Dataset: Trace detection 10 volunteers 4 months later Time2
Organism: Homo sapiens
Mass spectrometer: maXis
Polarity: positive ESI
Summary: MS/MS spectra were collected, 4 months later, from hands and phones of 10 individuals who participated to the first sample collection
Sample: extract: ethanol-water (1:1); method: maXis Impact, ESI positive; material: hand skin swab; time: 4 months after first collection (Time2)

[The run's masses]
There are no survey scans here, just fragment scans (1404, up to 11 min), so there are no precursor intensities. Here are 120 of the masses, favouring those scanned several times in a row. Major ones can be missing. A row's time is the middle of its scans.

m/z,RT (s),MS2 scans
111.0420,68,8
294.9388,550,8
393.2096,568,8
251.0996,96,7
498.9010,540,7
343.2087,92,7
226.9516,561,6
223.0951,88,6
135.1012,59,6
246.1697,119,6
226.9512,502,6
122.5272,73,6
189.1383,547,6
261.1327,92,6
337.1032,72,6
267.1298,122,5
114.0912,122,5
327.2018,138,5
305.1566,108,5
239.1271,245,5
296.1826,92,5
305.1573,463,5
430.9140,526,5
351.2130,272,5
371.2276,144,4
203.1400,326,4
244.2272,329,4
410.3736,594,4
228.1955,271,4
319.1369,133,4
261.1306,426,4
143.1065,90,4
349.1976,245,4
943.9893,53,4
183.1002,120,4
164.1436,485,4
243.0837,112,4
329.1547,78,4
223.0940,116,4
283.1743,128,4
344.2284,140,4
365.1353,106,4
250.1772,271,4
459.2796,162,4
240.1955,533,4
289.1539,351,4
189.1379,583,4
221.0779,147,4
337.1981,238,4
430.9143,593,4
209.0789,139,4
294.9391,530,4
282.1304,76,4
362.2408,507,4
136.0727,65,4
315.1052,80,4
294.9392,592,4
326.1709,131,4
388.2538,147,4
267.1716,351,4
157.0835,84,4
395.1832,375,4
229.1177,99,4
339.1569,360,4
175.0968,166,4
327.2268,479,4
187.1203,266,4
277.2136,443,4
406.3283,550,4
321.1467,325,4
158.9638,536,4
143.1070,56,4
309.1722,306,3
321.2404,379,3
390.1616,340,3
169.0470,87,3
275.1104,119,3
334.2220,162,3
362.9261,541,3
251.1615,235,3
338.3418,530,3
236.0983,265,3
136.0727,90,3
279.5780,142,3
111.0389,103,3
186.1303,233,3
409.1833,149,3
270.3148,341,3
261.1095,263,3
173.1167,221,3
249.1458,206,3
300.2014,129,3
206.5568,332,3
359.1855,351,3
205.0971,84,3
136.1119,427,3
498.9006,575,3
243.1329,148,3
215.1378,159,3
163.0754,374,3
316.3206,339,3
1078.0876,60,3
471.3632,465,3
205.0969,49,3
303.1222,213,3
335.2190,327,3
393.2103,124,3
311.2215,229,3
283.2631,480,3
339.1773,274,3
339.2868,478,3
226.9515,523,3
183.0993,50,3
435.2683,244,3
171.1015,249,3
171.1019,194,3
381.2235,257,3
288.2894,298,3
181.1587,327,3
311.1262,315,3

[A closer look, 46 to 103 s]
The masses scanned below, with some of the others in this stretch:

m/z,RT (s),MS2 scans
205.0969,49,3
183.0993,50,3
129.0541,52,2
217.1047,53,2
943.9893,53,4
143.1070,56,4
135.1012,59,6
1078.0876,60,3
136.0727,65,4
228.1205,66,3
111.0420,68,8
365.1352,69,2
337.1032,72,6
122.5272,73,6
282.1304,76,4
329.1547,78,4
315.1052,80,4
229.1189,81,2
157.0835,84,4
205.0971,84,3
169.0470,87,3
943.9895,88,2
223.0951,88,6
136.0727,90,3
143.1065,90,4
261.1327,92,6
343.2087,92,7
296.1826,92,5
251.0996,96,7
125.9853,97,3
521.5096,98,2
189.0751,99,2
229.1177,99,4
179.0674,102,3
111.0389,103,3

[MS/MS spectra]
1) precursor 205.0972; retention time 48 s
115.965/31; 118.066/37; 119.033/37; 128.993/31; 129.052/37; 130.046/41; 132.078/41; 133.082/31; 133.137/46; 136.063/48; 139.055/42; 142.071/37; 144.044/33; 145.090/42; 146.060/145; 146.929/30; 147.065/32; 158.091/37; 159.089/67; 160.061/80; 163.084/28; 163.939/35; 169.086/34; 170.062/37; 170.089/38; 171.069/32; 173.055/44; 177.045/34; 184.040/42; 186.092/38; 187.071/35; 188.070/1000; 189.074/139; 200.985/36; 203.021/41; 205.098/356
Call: Ion C11H13N2O2+, likely [M+H]+ of C11H12N2O2; structure open. Estimated probability 0.80.
Chance of each structure for C11H12N2O2 [M+H]+:
24% Tryptophan, NC(Cc1c[nH]c2ccccc12)C(=O)O
3% 2-(1H-indol-3-ylmethylamino)acetic acid, O=C(O)CNCc1c[nH]c2ccccc12
73% other
Fragment ions:
146.060 = C9H8NO+ (loss of C2H5NO)
188.070 = C11H10NO2+ (loss of NH3)
205.098 = precursor

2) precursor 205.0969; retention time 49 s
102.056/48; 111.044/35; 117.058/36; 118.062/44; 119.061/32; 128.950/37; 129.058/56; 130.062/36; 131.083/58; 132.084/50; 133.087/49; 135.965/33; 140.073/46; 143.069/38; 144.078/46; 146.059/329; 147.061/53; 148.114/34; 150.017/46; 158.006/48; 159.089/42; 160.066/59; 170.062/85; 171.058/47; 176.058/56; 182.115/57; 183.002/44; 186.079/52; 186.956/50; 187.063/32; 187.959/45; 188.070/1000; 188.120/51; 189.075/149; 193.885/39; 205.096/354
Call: Tentatively 2-(1H-indol-3-ylmethylamino)acetic acid, O=C(O)CNCc1c[nH]c2ccccc12 (C11H12N2O2, [M+H]+). Estimated probability 0.59.
Chance of each structure for C11H12N2O2 [M+H]+:
59% 2-(1H-indol-3-ylmethylamino)acetic acid, O=C(O)CNCc1c[nH]c2ccccc12
13% Tryptophan, NC(Cc1c[nH]c2ccccc12)C(=O)O
28% other
Fragment ions:
102.056 = C4H8NO2+
146.059 = C9H8NO+ (loss of C2H5NO)
170.062 = C11H8NO+ (loss of H2O + NH3)
188.070 = C11H10NO2+ (loss of NH3)
205.096 = precursor

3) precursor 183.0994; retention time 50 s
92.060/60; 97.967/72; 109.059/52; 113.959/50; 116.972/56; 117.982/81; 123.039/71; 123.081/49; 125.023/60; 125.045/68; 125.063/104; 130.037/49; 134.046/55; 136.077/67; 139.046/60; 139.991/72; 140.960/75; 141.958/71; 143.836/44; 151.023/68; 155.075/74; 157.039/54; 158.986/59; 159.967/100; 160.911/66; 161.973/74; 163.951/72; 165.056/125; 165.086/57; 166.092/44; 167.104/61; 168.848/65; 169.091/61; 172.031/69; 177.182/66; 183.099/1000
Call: Tentative composition C10H15O3+. This scan alone may not settle the call.

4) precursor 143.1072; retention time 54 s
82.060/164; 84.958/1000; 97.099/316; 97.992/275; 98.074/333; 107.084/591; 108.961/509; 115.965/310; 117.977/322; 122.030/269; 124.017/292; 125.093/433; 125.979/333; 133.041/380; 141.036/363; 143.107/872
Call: Tentative composition C8H15O2+. Some main peaks are unassigned, so the spectrum may be mixed.

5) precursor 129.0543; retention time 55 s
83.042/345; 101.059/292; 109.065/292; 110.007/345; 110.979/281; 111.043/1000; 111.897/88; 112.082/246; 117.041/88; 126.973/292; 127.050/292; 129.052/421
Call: Tentative composition C6H9O3+.

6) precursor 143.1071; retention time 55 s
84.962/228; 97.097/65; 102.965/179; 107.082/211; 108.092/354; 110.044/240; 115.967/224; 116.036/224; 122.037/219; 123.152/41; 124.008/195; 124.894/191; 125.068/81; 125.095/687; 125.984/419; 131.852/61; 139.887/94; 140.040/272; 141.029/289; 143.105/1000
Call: Ion formula C8H15O2+; adduct and structure open. Some main peaks are unassigned, so the spectrum may be mixed.

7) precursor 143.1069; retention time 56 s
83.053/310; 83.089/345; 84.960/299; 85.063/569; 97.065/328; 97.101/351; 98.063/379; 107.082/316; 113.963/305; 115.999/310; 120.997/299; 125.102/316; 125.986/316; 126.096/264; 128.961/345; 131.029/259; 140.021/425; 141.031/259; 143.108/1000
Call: Ion formula C8H15O2+; adduct and structure open. Some main peaks are unassigned, so the spectrum may be mixed.

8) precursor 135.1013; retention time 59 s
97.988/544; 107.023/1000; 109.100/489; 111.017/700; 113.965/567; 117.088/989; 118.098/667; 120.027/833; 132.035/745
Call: Tentative composition C6H15O3+. Some main peaks are unassigned, so the spectrum may be mixed.

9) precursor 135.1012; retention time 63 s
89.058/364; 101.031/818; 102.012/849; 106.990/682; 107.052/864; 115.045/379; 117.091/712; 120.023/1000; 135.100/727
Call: Tentative composition C6H15O3+.

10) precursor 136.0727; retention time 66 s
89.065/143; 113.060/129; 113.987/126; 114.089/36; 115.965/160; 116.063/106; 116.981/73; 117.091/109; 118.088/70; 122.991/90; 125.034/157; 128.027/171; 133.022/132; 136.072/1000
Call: Tentative composition C6H11NNaO+. This ion alone may not settle the call.

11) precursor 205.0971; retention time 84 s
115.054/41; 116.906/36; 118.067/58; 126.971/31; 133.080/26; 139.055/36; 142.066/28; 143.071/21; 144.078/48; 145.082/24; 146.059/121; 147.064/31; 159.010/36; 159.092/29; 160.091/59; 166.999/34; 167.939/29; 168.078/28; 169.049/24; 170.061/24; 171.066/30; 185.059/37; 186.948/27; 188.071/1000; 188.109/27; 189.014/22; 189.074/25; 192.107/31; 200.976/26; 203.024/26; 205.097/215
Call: Tentatively Tryptophan, NC(Cc1c[nH]c2ccccc12)C(=O)O (C11H12N2O2, [M+H]+). Estimated probability 0.70.
Chance of each structure for C11H12N2O2 [M+H]+:
70% Tryptophan, NC(Cc1c[nH]c2ccccc12)C(=O)O
5% 2-(1H-indol-3-ylmethylamino)acetic acid, O=C(O)CNCc1c[nH]c2ccccc12
25% other
Fragment ions:
115.054 = C9H7+ (loss of C2H6N2O2)
146.059 = C9H8NO+ (loss of C2H5NO)
188.071 = C11H10NO2+ (loss of NH3)
205.097 = precursor

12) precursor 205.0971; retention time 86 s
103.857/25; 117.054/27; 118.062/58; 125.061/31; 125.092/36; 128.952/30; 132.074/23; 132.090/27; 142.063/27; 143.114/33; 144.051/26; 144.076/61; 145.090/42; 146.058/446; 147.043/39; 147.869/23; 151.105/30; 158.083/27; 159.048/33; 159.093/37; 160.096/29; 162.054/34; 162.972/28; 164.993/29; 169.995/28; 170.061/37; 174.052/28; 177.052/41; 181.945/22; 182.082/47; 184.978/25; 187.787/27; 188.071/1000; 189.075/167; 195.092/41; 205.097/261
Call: [M+H]+ of C11H12N2O2, probably Tryptophan, NC(Cc1c[nH]c2ccccc12)C(=O)O. Estimated probability 0.81.
Chance of each structure for C11H12N2O2 [M+H]+:
81% Tryptophan, NC(Cc1c[nH]c2ccccc12)C(=O)O
19% other
Fragment ions:
146.058 = C9H8NO+ (loss of C2H5NO)
188.071 = C11H10NO2+ (loss of NH3)
205.097 = precursor

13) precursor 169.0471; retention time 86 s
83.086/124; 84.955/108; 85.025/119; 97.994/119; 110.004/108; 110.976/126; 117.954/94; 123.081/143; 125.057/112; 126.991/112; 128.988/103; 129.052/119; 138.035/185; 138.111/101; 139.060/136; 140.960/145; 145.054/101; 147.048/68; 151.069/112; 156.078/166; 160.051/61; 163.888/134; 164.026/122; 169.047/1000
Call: Tentative composition C6H10NaO4+. This ion alone may not settle the call. Some main peaks are unassigned, so the spectrum may be mixed.

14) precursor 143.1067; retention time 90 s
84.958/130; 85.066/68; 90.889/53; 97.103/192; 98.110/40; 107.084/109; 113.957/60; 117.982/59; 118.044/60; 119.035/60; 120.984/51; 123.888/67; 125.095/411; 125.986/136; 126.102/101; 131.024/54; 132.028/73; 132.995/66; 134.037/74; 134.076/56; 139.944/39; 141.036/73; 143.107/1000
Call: Ion formula C8H15O2+; adduct and structure open.

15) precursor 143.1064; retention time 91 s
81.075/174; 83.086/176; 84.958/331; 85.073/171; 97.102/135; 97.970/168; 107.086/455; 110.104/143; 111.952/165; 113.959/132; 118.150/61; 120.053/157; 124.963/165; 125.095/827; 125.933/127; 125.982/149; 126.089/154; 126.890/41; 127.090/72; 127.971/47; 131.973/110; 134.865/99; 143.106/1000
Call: Ion formula C8H15O2+; adduct and structure open.

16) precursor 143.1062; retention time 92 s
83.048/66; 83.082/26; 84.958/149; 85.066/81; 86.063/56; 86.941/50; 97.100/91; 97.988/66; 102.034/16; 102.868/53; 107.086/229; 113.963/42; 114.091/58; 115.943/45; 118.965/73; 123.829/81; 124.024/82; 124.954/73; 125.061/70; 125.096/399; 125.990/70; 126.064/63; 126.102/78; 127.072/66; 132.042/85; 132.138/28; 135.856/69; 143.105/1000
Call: Ion formula C8H15O2+; adduct and structure open.

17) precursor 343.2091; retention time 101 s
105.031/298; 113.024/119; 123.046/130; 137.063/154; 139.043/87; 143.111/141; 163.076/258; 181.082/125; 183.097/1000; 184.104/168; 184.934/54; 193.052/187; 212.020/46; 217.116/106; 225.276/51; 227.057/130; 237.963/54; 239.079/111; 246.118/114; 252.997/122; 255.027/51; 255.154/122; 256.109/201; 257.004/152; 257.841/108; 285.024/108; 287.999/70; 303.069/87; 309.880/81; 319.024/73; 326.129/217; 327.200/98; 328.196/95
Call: Tentative composition C16H32NaO6+.

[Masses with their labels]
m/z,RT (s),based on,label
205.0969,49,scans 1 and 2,"tentatively 2-(1H-indol-3-ylmethylamino)acetic acid, C11H12N2O2 [M+H]+"
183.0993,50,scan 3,tentatively C10H15O3+
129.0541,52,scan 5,tentatively C6H9O3+
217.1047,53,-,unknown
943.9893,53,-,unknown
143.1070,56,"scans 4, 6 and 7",tentatively C8H15O2+ (the spectrum may be mixed)
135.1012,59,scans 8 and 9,tentatively C6H15O3+ (the spectrum may be mixed)
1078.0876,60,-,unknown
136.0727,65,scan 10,tentatively C6H11NNaO+
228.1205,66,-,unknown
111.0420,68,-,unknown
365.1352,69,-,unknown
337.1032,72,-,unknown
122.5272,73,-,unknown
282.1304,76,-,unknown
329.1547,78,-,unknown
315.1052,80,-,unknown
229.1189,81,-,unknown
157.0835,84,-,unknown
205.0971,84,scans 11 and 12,"likely Tryptophan, C11H12N2O2 [M+H]+"
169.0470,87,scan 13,tentatively C6H10NaO4+ (the spectrum may be mixed)
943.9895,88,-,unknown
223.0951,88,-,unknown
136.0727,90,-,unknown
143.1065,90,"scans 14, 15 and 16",probably C8H15O2+
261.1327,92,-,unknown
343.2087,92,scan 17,tentatively C16H32NaO6+
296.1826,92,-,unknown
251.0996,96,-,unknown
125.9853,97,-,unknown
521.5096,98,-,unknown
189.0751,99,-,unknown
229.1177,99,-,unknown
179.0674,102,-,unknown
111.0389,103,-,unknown